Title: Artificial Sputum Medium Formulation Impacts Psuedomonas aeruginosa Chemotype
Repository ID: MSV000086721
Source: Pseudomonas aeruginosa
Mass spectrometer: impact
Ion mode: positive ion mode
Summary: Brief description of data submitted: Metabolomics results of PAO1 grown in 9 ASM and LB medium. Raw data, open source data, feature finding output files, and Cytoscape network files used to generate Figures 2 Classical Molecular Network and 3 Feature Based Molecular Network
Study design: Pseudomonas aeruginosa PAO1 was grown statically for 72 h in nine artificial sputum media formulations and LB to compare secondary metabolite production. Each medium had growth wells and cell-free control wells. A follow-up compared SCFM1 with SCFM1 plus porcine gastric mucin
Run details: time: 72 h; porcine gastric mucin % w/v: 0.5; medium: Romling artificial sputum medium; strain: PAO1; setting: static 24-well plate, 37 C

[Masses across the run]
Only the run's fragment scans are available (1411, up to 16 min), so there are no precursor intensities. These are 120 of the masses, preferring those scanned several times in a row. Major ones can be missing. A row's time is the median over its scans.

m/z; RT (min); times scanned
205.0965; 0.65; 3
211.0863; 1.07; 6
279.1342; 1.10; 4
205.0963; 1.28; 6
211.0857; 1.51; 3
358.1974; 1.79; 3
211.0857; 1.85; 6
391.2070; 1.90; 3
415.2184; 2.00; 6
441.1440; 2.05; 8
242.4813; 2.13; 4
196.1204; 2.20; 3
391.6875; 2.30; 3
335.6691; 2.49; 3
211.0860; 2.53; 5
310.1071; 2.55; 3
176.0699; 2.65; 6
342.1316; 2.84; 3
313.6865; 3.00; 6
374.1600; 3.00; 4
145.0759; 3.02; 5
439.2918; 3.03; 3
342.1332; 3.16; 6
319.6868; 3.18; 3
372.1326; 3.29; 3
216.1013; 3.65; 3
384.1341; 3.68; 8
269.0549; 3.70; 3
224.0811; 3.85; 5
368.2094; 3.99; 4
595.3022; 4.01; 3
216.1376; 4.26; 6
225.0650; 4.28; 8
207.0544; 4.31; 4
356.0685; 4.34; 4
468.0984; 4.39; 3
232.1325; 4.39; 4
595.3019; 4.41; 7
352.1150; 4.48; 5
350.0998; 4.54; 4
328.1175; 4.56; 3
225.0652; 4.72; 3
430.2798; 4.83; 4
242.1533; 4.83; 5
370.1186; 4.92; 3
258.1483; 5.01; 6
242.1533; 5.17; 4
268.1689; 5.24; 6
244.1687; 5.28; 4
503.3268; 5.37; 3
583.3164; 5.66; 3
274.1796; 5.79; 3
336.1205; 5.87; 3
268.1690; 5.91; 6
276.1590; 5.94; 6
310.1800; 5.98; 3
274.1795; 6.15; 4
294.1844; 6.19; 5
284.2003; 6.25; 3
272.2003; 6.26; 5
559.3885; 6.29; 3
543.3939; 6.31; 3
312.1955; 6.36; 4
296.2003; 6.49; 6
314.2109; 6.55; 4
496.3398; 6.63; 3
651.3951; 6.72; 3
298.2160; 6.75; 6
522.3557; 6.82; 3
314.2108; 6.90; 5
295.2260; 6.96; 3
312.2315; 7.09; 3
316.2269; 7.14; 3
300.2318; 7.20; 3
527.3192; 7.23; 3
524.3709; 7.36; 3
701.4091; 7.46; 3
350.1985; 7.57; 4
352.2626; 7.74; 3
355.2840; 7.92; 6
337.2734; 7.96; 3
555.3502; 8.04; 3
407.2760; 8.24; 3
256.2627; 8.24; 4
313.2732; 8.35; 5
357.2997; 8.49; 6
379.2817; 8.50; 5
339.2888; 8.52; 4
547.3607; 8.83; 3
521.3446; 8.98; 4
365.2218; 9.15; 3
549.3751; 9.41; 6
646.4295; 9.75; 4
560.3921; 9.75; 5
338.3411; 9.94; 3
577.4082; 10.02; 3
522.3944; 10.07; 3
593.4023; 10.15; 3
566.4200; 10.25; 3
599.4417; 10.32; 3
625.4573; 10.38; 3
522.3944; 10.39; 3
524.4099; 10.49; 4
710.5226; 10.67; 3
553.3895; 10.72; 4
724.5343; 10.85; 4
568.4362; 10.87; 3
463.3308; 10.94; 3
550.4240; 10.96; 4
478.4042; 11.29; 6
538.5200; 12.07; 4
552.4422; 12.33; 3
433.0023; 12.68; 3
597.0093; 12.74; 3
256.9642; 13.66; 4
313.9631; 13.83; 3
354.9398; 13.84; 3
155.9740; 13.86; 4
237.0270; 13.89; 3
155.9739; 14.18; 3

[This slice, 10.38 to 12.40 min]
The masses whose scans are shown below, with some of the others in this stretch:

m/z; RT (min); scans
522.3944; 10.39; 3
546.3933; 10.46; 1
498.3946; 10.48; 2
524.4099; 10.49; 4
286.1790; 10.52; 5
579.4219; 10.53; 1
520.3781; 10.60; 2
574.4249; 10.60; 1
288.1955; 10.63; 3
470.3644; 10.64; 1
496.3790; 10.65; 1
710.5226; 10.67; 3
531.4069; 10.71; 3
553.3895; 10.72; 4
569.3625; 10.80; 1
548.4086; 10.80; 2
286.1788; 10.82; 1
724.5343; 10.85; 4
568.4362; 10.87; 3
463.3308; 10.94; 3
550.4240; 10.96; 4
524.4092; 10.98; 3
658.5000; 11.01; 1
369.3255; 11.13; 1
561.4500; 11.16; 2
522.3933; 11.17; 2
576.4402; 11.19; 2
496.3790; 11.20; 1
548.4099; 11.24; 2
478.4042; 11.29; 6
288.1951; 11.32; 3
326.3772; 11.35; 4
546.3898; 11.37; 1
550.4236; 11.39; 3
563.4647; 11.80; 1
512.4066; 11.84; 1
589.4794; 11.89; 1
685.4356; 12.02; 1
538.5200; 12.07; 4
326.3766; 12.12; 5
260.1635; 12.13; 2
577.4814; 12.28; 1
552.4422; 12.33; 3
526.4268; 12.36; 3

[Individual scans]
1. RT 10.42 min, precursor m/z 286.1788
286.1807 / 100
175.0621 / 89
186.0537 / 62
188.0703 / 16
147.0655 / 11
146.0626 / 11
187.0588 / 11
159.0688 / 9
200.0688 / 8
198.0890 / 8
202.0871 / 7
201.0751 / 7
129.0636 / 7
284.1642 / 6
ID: Likely formula C18H23NO2 ([M+H]+, ion C18H24NO2+). Likely class: Quinolines and derivatives.
Chance of each structure for C18H23NO2 [M+H]+: 1-hydroxy-2-(non-1-en-1-yl)quinolin-4-one, CCCCCCCC=Cc1cc(=O)c2ccccc2n1O 0.18; CCCCCCCC=Cc1[nH]c2ccccc2c(=O)c1O (in silico) 0.09; none of these 0.73
Assigned peaks: 186.0537 C11H8NO2+; 188.0703 C11H10NO2+ (C7H14 lost); 200.0688 C12H10NO2+ (C6H14 lost); 202.0871 C12H12NO2+ (C6H12 lost); 286.1807 precursor

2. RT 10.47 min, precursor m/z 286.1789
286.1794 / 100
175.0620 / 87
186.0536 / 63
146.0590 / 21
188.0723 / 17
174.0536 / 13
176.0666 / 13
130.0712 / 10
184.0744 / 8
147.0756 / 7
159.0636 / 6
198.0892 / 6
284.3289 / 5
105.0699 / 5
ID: Likely formula C18H23NO2 ([M+H]+, ion C18H24NO2+). Likely class: Quinolines and derivatives.
Assigned peaks: 105.0699 C8H9+; 146.0590 C9H8NO+; 174.0536 C10H8NO2+; 186.0536 C11H8NO2+; 286.1794 precursor

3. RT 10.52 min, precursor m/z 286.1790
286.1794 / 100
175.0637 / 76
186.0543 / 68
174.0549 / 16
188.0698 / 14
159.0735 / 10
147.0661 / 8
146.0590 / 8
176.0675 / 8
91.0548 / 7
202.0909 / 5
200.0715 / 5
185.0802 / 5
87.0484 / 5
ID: Likely formula C18H23NO2 ([M+H]+, ion C18H24NO2+). Likely class: Quinolines and derivatives.
Assigned peaks: 91.0548 C7H7+; 146.0590 C9H8NO+; 174.0549 C10H8NO2+; 186.0543 C11H8NO2+; 188.0698 C11H10NO2+ (C7H14 lost); 200.0715 C12H10NO2+ (C6H14 lost); 286.1794 precursor

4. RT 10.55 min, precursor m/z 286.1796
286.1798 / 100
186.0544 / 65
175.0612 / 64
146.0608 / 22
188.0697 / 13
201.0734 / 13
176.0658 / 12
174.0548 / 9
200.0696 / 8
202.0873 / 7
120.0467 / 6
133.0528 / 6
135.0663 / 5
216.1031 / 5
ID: Likely formula C18H23NO2 ([M+H]+, ion C18H24NO2+).
Assigned peaks: 146.0608 C9H8NO+; 174.0548 C10H8NO2+; 186.0544 C11H8NO2+; 188.0697 C11H10NO2+ (C7H14 lost); 200.0696 C12H10NO2+ (C6H14 lost); 202.0873 C12H12NO2+ (C6H12 lost); 216.1031 C13H14NO2+ (C5H10 lost); 286.1798 precursor

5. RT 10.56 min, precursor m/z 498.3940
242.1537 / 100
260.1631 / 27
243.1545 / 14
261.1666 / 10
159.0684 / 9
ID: The ion is C32H52NO3+.
Assigned peaks: 242.1537 C16H20NO+; 260.1631 C16H22NO2+

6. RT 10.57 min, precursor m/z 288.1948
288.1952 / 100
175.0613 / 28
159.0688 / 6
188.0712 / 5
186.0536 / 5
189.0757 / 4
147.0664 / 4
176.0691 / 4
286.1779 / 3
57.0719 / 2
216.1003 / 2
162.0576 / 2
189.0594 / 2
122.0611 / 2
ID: The ion is C18H26NO2+. Likely class: Quinolines and derivatives.
Assigned peaks: 122.0611 C7H8NO+; 176.0691 C10H10NO2+; 188.0712 C11H10NO2+; 216.1003 C13H14NO2+ (C5H12 lost); 288.1952 precursor

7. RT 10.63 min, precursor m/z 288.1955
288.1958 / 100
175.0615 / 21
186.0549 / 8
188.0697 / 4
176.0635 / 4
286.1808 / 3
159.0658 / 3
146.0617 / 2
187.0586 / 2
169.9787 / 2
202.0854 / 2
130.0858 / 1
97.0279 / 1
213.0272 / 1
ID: The ion is C18H26NO2+. Likely class: Quinolines and derivatives.
Assigned peaks: 97.0279 C5H5O2+; 130.0858 C6H12NO2+; 188.0697 C11H10NO2+; 202.0854 C12H12NO2+ (C6H14 lost); 288.1958 precursor

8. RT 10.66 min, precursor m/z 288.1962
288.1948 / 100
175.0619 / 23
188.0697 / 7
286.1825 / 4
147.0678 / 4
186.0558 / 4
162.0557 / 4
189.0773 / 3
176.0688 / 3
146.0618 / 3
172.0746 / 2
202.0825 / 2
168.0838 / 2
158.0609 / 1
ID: The ion is C18H26NO2+. Likely class: Quinolines and derivatives.
Assigned peaks: 158.0609 C10H8NO+; 162.0557 C9H8NO2+; 172.0746 C11H10NO+; 188.0697 C11H10NO2+; 288.1948 precursor

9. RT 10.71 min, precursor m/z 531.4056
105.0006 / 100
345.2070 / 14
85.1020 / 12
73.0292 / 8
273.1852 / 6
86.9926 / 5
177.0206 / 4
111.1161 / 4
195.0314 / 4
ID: Likely formula C30H58O5S ([M+H]+, ion C30H59O5S+). Likely class: Carboxylic acids and derivatives.
Chance of each structure for C30H58O5S [M+H]+: Didodecyl 3,3'-sulphinylbispropionate, CCCCCCCCCCCCOC(=O)CC[S+]([O-])CCC(=O)OCCCCCCCCCCCC 0.44; CCCCCCCCCCCCOC(=O)CCSCCC(=O)OCCCCCCC(O)CCCCC 0.04; CCCCCCCCCCCCOC(=O)CCSCC(O)C(=O)OCCCCCCCCCCCC 0.03; CCCCCCCCCCCCOC(=O)CCSCCC(=O)OCCCCCCCCCCCCO (in silico) 0.03; none of these 0.46
Assigned peaks: 73.0292 C3H5O2+; 85.1020 C6H13+; 105.0006 C3H5O2S+; 111.1161 C8H15+; 177.0206 C6H9O4S+; 195.0314 C6H11O5S+; 273.1852 C18H25O2+; 345.2070 C18H33O4S+

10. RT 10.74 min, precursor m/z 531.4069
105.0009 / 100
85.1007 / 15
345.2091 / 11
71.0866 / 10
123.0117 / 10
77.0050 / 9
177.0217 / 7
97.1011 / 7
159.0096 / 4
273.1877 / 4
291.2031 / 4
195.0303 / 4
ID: Likely formula C30H58O5S ([M+H]+, ion C30H59O5S+). Likely class: Carboxylic acids and derivatives.
Chance of each structure for C30H58O5S [M+H]+: Didodecyl 3,3'-sulphinylbispropionate, CCCCCCCCCCCCOC(=O)CC[S+]([O-])CCC(=O)OCCCCCCCCCCCC 0.44; CCCCCCCCCCCCOC(=O)CCSCCC(=O)OCCCCCCC(O)CCCCC 0.04; CCCCCCCCCCCCOC(=O)CCSCC(O)C(=O)OCCCCCCCCCCCC 0.03; CCCCCCCCCCCCOC(=O)CCSCCC(=O)OCCCCCCCCCCCCO (in silico) 0.03; none of these 0.46
Assigned peaks: 71.0866 C5H11+; 77.0050 C2H5OS+; 85.1007 C6H13+; 97.1011 C7H13+; 105.0009 C3H5O2S+; 123.0117 C3H7O3S+; 159.0096 C6H7O3S+; 177.0217 C6H9O4S+; 273.1877 C15H29O2S+; 345.2091 C18H33O4S+

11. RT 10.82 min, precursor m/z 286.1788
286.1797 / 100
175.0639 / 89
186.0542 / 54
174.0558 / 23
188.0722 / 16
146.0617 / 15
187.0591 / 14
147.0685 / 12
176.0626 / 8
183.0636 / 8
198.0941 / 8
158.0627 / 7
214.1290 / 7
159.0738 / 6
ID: Likely formula C18H23NO2 ([M+H]+, ion C18H24NO2+).
Assigned peaks: 174.0558 C10H8NO2+; 186.0542 C11H8NO2+; 286.1797 precursor

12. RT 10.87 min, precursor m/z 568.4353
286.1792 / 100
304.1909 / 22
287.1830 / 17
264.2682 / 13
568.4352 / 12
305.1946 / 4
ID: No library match. Formula candidates: C29H63NO7P+ 0.09.

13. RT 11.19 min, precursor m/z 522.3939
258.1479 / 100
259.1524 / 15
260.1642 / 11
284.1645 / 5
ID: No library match. Formula candidates: C27H57NO6P+ 0.15.

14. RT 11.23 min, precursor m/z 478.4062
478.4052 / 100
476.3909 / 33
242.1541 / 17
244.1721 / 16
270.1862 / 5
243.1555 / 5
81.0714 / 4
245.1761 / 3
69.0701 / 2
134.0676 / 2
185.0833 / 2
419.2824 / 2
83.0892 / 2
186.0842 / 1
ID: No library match. Formula candidates: C30H56NOS+ 0.39. Low-mass fragments fit 69.0701 C5H9+.

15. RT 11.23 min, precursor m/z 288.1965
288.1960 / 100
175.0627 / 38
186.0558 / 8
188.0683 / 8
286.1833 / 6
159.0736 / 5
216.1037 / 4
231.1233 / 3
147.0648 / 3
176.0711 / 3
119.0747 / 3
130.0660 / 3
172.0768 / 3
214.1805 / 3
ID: The ion is C18H26NO2+. Likely class: Quinolines and derivatives.
Assigned peaks: 130.0660 C9H8N+; 172.0768 C11H10NO+; 176.0711 C10H10NO2+; 288.1960 precursor

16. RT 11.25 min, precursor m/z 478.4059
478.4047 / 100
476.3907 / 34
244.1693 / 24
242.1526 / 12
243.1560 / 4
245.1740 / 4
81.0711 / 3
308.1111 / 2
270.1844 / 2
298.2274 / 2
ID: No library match. Formula candidates: C26H56NO6+ 0.12. Low-mass fragments fit 81.0711 C6H9+.

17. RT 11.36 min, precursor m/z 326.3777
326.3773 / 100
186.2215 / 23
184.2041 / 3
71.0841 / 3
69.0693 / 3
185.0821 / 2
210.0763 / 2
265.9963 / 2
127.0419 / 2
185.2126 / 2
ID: [M]+ of C22H48N: Didecyl-dimethylammonium, CCCCCCCCCC[N+](C)(C)CCCCCCCCCC, or an isomer much like it. Likely class: Organonitrogen compounds.
Assigned peaks: 69.0693 C5H9+; 71.0841 C5H11+; 186.2215 C12H28N+; 326.3773 precursor

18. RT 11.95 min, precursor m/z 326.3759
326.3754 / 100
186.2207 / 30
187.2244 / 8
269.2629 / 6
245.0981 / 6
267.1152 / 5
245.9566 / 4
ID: [M]+ of C22H48N: Didecyl-dimethylammonium, CCCCCCCCCC[N+](C)(C)CCCCCCCCCC, or an isomer much like it. Likely class: Organonitrogen compounds.
Assigned peaks: 186.2207 C12H28N+; 326.3754 precursor

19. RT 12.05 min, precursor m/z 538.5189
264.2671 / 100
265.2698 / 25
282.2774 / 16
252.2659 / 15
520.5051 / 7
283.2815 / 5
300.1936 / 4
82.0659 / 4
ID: Cer 18:1;O2/16:0, C34H67NO3, [M+H]+; ceramide by its class-specific fragments.
Assigned peaks: 82.0659 C5H8N+; 264.2671 C18H34N+; 282.2774 C18H36NO+; 520.5051 C34H66NO2+ (H2O lost)

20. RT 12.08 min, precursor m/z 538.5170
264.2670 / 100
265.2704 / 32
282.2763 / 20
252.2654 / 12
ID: Lipid: Cer 18:1;O2/16:0 (C34H67NO3, [M+H]+).
Assigned peaks: 264.2670 C18H34N+

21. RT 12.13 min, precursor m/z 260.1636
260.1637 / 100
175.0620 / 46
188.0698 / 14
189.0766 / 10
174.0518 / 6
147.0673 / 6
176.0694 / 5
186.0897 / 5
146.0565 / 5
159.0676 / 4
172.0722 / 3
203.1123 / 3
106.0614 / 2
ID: [M+H]+ of 2-heptyl-3-hydroxy-4(1H)-Quinolone (C16H21NO2); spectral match. CCCCCCCc1[nH]c2ccccc2c(=O)c1O. Belongs to Quinolines and derivatives.
Assigned peaks: 176.0694 C10H10NO2+ (piece *Cc1[nH]c2ccccc2c(=O)c1O); 188.0698 C11H10NO2+ (piece *CCc1[nH]c2ccccc2c(=O)c1O); 260.1637 precursor

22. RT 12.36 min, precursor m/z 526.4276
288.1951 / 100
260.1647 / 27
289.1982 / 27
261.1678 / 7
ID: Best formula C31H59NO3S as [M+H]+; not identified further.

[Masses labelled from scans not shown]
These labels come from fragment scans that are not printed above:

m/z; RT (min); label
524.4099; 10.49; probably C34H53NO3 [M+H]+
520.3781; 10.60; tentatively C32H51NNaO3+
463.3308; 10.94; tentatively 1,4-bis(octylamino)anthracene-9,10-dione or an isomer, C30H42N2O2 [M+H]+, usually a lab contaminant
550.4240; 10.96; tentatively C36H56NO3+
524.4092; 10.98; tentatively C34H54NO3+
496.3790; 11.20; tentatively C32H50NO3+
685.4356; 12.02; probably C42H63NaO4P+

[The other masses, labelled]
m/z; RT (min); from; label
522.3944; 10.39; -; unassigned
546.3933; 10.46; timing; probably [M+Na]+ of the molecule that gives 524.4099 (C34H53NO3)
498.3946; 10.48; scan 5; C32H52NO3+
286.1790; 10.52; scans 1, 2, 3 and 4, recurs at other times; probably C18H23NO2 [M+H]+ (perhaps background, or a peak's tail)
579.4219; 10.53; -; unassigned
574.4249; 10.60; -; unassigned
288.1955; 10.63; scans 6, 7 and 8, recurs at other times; C18H26NO2+ (perhaps background, or a peak's tail)
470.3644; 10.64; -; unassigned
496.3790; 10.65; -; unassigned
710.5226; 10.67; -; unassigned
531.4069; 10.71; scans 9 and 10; probably C30H58O5S [M+H]+
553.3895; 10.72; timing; probably [M+Na]+ of the molecule that gives 531.4069 (C30H58O5S)
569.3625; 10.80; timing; probably [M+K]+ of the molecule that gives 531.4069 (C30H58O5S)
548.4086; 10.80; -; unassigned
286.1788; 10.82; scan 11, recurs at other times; probably C18H23NO2 [M+H]+ (perhaps background, or a peak's tail)
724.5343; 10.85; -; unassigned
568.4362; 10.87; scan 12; unassigned
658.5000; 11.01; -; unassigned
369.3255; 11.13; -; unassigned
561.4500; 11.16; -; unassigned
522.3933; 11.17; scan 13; unassigned
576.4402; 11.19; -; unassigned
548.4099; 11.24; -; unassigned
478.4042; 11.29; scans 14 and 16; unassigned
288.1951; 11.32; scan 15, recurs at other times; C18H26NO2+ (perhaps background, or a peak's tail)
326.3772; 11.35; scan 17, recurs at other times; Didecyl-dimethylammonium or an isomer, C22H48N [M]+, usually a lab contaminant (perhaps background, or a peak's tail)
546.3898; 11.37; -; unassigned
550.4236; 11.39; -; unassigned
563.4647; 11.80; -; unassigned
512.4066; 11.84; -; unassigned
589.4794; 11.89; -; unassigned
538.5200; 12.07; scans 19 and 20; Cer 18:1;O2/16:0, C34H67NO3 [M+H]+
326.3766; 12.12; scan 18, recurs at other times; Didecyl-dimethylammonium or an isomer, C22H48N [M]+, usually a lab contaminant (perhaps background, or a peak's tail)
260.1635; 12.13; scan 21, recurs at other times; putatively 2-heptyl-3-hydroxy-4(1H)-Quinolone, C16H21NO2 [M+H]+ (perhaps background, or a peak's tail)
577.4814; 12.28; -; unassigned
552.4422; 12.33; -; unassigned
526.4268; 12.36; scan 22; probably C31H59NO3S [M+H]+

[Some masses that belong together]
- At 10.49 min, 2 masses probably come from one molecule, C34H53NO3: 524.4099 [M+H]+ and 546.3933 [M+Na]+.
- At 10.71 min, 3 masses probably come from one molecule, C30H58O5S: 531.4069 [M+H]+, 553.3895 [M+Na]+ and 569.3625 [M+K]+.